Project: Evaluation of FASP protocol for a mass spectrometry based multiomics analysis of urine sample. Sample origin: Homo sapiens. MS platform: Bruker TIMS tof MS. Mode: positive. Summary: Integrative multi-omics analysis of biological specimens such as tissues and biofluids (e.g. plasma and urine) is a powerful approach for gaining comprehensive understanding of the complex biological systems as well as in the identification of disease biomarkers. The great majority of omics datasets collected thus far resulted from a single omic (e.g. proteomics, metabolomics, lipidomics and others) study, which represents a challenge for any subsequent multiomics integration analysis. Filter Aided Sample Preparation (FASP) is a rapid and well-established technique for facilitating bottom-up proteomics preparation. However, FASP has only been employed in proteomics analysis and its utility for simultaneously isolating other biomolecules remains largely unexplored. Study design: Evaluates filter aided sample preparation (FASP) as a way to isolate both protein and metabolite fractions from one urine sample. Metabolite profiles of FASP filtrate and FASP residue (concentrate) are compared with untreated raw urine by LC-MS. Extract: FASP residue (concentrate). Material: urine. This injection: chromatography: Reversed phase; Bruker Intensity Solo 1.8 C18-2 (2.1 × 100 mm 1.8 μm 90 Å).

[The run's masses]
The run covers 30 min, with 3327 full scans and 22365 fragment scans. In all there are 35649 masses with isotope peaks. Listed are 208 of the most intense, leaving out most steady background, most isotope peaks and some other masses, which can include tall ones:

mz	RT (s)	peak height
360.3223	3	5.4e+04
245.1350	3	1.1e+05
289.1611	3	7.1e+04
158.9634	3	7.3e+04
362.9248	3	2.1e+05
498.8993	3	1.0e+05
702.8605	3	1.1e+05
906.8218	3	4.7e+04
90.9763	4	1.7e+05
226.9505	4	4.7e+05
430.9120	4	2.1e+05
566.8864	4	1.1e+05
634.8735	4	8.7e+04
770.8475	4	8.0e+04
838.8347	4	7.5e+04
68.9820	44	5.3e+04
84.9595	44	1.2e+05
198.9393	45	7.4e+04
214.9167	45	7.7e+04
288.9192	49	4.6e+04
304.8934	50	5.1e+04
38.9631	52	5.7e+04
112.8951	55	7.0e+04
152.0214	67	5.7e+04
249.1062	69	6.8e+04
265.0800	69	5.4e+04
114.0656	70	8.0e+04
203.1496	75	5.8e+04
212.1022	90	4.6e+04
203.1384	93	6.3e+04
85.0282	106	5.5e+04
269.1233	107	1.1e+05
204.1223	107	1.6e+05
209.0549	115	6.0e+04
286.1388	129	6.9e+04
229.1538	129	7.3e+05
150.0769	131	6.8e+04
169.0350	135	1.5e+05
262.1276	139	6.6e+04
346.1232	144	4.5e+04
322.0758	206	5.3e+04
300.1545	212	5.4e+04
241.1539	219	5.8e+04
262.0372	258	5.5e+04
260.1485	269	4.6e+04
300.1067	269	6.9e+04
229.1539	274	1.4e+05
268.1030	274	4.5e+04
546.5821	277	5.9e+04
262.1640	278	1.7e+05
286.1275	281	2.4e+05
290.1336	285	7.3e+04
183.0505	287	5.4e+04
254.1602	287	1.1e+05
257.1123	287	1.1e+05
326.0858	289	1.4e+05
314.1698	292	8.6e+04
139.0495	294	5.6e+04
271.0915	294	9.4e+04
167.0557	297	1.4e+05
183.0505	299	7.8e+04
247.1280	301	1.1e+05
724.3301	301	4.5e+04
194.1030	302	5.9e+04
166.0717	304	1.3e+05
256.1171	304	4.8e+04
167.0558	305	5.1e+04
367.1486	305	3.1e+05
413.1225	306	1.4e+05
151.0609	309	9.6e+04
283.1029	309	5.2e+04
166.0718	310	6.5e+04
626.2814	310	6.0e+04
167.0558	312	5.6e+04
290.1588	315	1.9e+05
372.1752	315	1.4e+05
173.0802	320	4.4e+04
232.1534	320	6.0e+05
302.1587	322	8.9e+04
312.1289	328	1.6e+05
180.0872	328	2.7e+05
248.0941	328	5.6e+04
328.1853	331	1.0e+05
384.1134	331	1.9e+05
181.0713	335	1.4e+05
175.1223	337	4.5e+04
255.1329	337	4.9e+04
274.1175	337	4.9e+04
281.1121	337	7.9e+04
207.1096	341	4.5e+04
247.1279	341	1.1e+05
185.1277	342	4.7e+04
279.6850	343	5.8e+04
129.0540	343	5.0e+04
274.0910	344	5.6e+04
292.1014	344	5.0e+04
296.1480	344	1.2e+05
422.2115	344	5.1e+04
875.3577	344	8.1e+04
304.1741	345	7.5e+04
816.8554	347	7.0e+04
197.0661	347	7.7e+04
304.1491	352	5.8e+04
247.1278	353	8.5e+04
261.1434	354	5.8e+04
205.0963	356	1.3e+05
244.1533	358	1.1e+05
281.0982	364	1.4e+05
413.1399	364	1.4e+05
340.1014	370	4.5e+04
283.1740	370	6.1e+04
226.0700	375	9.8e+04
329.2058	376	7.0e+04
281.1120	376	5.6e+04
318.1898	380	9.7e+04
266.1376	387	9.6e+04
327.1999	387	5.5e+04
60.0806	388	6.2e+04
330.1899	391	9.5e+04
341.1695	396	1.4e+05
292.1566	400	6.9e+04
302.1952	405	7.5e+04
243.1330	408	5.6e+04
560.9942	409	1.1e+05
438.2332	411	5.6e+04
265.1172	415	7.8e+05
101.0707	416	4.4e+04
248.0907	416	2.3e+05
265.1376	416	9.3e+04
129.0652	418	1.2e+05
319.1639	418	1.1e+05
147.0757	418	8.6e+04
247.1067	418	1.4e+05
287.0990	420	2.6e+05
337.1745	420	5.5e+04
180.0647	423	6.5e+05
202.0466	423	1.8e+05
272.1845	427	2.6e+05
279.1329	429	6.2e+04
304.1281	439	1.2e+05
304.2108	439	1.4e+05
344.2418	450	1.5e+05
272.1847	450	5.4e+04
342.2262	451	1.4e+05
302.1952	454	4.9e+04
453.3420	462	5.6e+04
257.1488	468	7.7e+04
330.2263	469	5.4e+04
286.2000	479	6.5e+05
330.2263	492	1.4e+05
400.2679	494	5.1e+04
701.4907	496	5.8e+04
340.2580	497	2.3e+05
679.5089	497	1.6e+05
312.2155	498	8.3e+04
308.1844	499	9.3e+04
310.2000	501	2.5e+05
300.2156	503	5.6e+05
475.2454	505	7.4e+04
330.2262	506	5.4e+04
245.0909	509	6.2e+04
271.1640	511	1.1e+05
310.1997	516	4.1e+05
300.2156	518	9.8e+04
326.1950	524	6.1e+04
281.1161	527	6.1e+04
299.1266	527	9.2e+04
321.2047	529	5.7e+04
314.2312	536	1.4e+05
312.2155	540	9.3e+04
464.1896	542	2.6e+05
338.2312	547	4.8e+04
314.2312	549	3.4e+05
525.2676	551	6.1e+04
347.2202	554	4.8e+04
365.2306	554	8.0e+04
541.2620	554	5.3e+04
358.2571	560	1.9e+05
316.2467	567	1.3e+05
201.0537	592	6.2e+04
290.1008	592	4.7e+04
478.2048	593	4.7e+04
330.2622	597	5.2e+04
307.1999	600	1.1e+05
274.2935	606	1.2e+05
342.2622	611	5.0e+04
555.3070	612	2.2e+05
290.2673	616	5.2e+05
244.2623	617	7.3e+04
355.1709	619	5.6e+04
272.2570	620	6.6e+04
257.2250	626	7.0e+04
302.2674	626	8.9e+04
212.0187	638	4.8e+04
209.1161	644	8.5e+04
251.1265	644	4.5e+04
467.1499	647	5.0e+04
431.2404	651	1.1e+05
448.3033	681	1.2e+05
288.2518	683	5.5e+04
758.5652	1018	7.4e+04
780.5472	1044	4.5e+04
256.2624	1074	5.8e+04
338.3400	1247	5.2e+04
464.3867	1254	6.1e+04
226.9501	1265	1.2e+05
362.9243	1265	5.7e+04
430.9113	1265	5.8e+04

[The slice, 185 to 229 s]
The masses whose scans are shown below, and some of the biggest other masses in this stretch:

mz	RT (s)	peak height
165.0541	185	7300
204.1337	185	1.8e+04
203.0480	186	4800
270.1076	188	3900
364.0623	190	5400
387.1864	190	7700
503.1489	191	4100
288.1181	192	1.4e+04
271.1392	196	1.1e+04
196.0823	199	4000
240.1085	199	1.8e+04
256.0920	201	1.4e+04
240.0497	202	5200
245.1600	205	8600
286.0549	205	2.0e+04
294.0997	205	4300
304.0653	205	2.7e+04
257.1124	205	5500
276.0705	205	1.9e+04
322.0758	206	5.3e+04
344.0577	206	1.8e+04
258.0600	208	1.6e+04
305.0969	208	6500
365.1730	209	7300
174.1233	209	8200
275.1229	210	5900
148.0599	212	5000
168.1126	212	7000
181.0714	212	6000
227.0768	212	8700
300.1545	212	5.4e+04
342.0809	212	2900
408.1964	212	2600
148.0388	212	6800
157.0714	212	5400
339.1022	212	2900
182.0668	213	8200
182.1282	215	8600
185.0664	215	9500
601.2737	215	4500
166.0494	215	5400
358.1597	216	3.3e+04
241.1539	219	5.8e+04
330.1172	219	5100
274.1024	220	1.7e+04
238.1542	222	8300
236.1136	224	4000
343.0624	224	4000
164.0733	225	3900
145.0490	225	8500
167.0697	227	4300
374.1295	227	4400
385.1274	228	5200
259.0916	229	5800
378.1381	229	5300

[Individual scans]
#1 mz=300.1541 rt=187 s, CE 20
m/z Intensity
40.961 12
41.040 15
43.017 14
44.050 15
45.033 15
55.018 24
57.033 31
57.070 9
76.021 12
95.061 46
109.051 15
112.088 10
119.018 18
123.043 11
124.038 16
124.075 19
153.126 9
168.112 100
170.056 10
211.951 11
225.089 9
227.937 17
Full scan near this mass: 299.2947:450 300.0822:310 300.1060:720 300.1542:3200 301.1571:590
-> C13H22N3O5+; most likely C13H21N3O5 as [M+H]+. No structure assigned. A better scan would help confirm this. Confidence 0.77.
Ranked candidates for C13H21N3O5 [M+H]+: CCC(=O)NCCc1cn(C2OC(CO)C(O)C2O)cn1 0.30 | none of these 0.70

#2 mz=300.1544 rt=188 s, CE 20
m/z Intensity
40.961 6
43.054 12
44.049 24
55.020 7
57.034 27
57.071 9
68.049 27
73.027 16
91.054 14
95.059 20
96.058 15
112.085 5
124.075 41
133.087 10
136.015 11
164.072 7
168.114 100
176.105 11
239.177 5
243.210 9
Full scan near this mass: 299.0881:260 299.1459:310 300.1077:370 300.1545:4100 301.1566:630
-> C13H22N3O5+; most likely C13H21N3O5 as [M+H]+. No structure assigned. A better scan would help confirm this. Confidence 0.77.
Ranked candidates for C13H21N3O5 [M+H]+: CCC(=O)NCCc1cn(C2OC(CO)C(O)C2O)cn1 0.30 | none of these 0.70

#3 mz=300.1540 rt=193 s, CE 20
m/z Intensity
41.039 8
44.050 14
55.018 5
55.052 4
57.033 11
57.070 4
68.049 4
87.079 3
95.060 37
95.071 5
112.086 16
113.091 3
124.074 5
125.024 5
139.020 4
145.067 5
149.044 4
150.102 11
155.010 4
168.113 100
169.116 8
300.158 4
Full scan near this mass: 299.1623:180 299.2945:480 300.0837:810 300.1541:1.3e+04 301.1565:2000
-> Peaks explained: 168.113 C8H14N3O+, 150.102 C8H12N3+, 112.086 C5H10N3+, 95.060 C5H7N2+, 57.033 C3H5O+, 44.050 C2H6N+. C13H22N3O5+; most likely C13H21N3O5 as [M+H]+. No structure assigned. Confidence 0.80.
Ranked candidates for C13H21N3O5 [M+H]+: CCC(=O)NCCc1cn(C2OC(CO)C(O)C2O)cn1 0.41 | none of these 0.59

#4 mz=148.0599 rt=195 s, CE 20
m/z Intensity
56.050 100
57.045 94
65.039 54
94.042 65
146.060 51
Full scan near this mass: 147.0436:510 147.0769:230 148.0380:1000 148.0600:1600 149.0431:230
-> Ion formula probably C5H10NO4+. Much of the strong signal is not assigned to this ion.

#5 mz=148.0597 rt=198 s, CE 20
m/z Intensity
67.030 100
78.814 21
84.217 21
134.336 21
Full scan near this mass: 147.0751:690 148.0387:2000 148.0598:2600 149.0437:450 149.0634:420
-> Ion formula probably C5H10NO4+. A better scan would help confirm this. Much of the strong signal is not assigned to this ion.

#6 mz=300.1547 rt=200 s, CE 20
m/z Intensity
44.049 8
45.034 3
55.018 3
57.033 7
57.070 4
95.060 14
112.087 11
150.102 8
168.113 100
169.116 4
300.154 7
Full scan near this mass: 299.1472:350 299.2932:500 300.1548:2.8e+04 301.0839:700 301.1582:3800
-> Peaks explained: 168.113 C8H14N3O+, 150.102 C8H12N3+, 112.087 C5H10N3+, 95.060 C5H7N2+, 57.033 C3H5O+, 44.049 C2H6N+. C13H22N3O5+; most likely C13H21N3O5 as [M+H]+. No structure assigned. Confidence 0.82.
Ranked candidates for C13H21N3O5 [M+H]+: CCC(=O)NCCc1cn(C2OC(CO)C(O)C2O)cn1 0.41 | none of these 0.59

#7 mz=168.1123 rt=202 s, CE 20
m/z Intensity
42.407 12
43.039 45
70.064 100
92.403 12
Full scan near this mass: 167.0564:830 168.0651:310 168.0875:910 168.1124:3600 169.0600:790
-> Appears at about the same time as scan 3, whose fragments include this mass, so it may be a piece broken off in the ion source. From this scan alone: Ion formula probably C8H14N3O+. A better scan would help confirm this. Confidence 0.71.

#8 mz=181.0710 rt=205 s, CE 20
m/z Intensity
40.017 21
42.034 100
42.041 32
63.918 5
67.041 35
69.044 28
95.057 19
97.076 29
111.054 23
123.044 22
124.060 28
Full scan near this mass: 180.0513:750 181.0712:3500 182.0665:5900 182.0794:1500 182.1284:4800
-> C7H9N4O2+; most likely C7H8N4O2 as [M+H]+. No structure assigned. Confidence 0.95.
Ranked candidates for C7H8N4O2 [M+H]+: Paraxanthine, Cn1c(O)nc2ncn(C)c2c1=O 0.29 | 3,9-dimethylpurine-2,6-dione, Cn1cnc2c(=O)[nH]c(=O)n(C)c21 0.04 | Theobromine, Cn1cnc2c1c(=O)[nH]c(=O)n2C 0.04 | none of these 0.63

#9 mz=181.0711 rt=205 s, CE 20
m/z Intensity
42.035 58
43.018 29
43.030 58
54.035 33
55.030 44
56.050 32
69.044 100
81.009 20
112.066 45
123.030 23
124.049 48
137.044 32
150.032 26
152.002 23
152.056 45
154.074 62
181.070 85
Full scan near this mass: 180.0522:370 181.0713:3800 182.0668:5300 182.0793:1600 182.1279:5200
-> Fragments: 69.044 C3H5N2+, 56.050 C3H6N+, 43.018 C2H3O+. C7H9N4O2+; most likely C7H8N4O2 as [M+H]+. No structure assigned.

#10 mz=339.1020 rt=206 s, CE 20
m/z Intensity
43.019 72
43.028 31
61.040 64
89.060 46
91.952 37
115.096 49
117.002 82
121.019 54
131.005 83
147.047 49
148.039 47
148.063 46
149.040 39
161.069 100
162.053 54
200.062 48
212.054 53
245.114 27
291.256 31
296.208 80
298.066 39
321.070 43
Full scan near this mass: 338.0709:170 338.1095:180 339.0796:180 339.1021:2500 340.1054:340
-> The ion is C11H19N2O10+. Another ion of the same compound would help confirm this.

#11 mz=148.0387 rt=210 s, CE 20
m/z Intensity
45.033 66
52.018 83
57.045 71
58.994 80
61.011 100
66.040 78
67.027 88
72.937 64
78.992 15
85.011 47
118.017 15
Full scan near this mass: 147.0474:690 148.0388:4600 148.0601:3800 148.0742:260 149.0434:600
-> Ion formula probably C8H6NO2+. Much of the strong signal is not assigned to this ion.

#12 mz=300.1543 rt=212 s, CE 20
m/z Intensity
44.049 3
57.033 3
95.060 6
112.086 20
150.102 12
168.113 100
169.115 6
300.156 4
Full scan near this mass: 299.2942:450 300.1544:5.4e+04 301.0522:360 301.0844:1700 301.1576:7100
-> Assigned ions: 168.113 C8H14N3O+, 150.102 C8H12N3+, 112.086 C5H10N3+, 95.060 C5H7N2+. C13H22N3O5+; most likely C13H21N3O5 as [M+H]+. No structure assigned. Confidence 0.90.
Ranked candidates for C13H21N3O5 [M+H]+: CCC(=O)NCCc1cn(C2OC(CO)C(O)C2O)cn1 0.35 | none of these 0.65

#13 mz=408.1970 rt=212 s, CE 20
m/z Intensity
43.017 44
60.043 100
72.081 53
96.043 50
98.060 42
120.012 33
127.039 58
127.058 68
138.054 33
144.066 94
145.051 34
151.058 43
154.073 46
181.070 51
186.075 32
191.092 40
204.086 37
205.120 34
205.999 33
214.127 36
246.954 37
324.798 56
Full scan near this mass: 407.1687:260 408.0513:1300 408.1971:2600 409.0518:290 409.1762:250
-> By mass alone: 138.054 C7H8NO2+, 127.039 C6H7O3+, 72.081 C4H10N+, 43.017 C2H3O+.

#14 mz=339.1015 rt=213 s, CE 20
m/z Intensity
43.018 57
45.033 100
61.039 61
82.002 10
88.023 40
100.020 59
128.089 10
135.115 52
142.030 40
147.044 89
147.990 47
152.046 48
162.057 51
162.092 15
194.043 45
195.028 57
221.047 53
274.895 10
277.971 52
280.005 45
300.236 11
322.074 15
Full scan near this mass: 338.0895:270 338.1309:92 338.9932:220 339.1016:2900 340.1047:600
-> The ion is C11H19N2O10+. Another ion of the same compound would help confirm this. Confidence 0.94.

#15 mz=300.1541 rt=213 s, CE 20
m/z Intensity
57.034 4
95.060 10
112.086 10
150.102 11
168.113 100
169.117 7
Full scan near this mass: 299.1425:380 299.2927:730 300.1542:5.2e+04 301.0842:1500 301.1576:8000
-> C13H22N3O5+; most likely C13H21N3O5 as [M+H]+. No structure assigned. Confidence 0.90.
Ranked candidates for C13H21N3O5 [M+H]+: CCC(=O)NCCc1cn(C2OC(CO)C(O)C2O)cn1 0.35 | none of these 0.65

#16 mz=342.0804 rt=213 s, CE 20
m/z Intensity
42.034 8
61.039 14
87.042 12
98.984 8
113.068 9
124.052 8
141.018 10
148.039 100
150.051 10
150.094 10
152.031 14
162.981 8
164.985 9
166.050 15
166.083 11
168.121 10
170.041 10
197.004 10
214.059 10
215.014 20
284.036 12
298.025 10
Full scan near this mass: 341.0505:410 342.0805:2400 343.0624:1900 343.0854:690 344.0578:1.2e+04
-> Fragments: 166.050 C8H8NO3+, 148.039 C8H6NO2+, 141.018 C6H5O4+, 42.034 C2H4N+. Ion formula probably C14H16NO9+. Confidence 0.80.

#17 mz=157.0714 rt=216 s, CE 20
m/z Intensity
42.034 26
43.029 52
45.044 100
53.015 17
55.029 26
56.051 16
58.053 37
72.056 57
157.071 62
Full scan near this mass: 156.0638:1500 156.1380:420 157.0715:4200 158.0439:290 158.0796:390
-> Assigned ions: 55.029 C2H3N2+, 42.034 C2H4N+. The ion is C5H9N4O2+. Confidence 0.99.

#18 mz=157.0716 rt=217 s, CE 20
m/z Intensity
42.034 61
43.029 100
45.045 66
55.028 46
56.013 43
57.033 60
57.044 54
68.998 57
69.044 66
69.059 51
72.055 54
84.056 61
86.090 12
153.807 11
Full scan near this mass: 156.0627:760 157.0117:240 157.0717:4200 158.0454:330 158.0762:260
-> Assigned ions: 84.056 C3H6N3+, 69.044 C3H5N2+, 42.034 C2H4N+. Ion formula probably C5H9N4O2+. Confidence 0.73.

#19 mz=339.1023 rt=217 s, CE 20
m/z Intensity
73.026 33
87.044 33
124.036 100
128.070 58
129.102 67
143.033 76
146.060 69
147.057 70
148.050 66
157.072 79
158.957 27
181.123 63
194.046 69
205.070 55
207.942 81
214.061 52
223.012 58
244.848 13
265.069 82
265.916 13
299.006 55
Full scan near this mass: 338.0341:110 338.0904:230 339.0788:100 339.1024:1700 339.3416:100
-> Ion formula probably C11H19N2O10+. Another ion of the same compound would help confirm this.

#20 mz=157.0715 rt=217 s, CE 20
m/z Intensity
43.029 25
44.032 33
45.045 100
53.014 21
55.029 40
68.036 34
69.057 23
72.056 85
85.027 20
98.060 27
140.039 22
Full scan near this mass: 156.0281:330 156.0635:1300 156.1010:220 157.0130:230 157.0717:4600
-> Comes out with scan 19, which has this ion among its fragments, so it may be a piece formed before the scan. Without that clue: C5H9N4O2+; most likely C5H8N4O2 as [M+H]+. No structure assigned. A better scan would help confirm this. Confidence 0.91.
Ranked candidates for C5H8N4O2 [M+H]+: 6-amino-2,4-dimethyl-1,2,4-triazine-3,5-dione, Cn1nc(N)c(=O)n(C)c1=O 0.09 | 5,6-diamino-1-methylpyrimidine-2,4-dione, Cn1c(N)c(N)c(=O)[nH]c1=O 0.03 | none of these 0.88

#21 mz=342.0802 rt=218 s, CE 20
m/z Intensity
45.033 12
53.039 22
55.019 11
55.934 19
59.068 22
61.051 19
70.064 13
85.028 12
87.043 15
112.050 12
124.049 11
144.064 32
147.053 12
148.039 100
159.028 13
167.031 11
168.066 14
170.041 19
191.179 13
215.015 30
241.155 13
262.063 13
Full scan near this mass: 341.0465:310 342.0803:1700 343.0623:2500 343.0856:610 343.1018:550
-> Assigned ions: 148.039 C8H6NO2+, 144.064 C6H10NO3+. Ion formula probably C14H16NO9+. Confidence 0.57.

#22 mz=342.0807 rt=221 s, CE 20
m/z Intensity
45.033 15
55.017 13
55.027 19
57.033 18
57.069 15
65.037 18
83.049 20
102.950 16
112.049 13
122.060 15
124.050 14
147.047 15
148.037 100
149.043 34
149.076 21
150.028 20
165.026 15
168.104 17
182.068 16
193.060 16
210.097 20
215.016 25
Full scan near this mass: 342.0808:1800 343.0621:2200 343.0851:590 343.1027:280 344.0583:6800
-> Ion formula probably C14H16NO9+. A better scan would help confirm this.

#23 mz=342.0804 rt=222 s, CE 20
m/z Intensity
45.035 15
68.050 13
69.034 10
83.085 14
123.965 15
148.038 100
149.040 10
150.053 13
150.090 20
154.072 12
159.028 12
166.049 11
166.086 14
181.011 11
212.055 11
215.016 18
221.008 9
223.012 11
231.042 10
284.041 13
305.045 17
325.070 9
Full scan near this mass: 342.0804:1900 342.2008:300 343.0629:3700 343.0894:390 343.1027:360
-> Assigned product ions: 148.038 C8H6NO2+, 83.085 C6H11+. Ion formula probably C14H16NO9+. Confidence 0.54.

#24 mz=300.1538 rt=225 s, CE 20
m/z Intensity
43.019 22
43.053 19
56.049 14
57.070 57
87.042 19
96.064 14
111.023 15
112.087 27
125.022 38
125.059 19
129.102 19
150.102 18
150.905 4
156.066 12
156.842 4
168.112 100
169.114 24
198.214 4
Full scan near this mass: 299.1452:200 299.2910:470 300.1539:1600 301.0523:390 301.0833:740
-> C13H22N3O5+; most likely C13H21N3O5 as [M+H]+. No structure assigned. A better scan would help confirm this. Confidence 0.77.
Ranked candidates for C13H21N3O5 [M+H]+: CCC(=O)NCCc1cn(C2OC(CO)C(O)C2O)cn1 0.30 | none of these 0.70

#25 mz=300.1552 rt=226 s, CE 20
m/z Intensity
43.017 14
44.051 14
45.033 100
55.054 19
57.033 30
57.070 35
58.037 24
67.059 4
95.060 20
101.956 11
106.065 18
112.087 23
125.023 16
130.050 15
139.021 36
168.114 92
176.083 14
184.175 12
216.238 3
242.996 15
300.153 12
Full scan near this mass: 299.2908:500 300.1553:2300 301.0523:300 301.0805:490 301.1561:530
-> C13H22N3O5+; most likely C13H21N3O5 as [M+H]+. No structure assigned. A better scan would help confirm this. Confidence 0.76.
Ranked candidates for C13H21N3O5 [M+H]+: CCC(=O)NCCc1cn(C2OC(CO)C(O)C2O)cn1 0.30 | none of these 0.70

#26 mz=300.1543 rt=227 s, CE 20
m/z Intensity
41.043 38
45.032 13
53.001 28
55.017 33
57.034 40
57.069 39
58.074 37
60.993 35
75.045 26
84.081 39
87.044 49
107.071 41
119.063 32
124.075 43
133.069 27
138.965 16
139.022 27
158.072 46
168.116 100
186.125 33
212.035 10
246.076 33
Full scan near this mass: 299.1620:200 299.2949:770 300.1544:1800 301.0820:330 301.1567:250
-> C13H22N3O5+; most likely C13H21N3O5 as [M+H]+. No structure assigned. A better scan would help confirm this. Confidence 0.77.
Ranked candidates for C13H21N3O5 [M+H]+: CCC(=O)NCCc1cn(C2OC(CO)C(O)C2O)cn1 0.30 | none of these 0.70

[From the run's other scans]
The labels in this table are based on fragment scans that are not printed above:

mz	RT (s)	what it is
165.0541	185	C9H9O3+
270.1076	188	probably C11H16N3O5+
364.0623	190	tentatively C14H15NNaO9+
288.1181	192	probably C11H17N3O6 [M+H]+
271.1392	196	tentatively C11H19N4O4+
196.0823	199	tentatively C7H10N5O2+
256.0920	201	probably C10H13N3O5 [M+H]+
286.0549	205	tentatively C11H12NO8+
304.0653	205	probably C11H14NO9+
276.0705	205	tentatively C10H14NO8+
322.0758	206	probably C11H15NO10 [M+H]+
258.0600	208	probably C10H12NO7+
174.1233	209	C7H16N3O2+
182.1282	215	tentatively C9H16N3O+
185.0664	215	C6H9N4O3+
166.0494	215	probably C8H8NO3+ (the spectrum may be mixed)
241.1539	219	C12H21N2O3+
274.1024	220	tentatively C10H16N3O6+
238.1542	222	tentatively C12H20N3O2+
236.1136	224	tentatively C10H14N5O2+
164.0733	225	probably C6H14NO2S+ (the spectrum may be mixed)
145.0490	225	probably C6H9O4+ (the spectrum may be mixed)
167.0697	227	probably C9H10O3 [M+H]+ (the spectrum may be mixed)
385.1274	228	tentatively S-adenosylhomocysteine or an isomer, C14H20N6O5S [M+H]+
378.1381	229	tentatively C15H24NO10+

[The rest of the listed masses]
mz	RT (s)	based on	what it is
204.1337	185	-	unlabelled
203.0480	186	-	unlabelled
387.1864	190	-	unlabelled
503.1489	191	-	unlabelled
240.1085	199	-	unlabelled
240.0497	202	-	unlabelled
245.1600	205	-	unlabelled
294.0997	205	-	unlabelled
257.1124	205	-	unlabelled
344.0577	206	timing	probably [M+Na]+ of the molecule that gives 322.0758 (C11H15NO10)
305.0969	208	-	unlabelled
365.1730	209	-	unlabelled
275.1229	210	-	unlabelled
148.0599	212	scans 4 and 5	tentatively C5H10NO4+ (the spectrum may be mixed)
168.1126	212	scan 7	tentatively C8H14N3O+
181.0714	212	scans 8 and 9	probably C7H8N4O2 [M+H]+
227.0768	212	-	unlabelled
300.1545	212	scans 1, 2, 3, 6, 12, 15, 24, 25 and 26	probably C13H21N3O5 [M+H]+
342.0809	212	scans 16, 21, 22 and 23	tentatively C14H16NO9+
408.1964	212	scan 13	unlabelled
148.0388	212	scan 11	tentatively C8H6NO2+ (the spectrum may be mixed)
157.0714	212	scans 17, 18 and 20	probably C5H8N4O2 [M+H]+
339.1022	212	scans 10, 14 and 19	probably C11H19N2O10+
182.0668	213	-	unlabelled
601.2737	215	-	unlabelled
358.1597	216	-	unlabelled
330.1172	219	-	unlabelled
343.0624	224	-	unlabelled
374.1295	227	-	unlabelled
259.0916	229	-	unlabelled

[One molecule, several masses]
- At 206 s, 2 masses probably come from one molecule, C11H15NO10: 322.0758 [M+H]+ and 344.0577 [M+Na]+.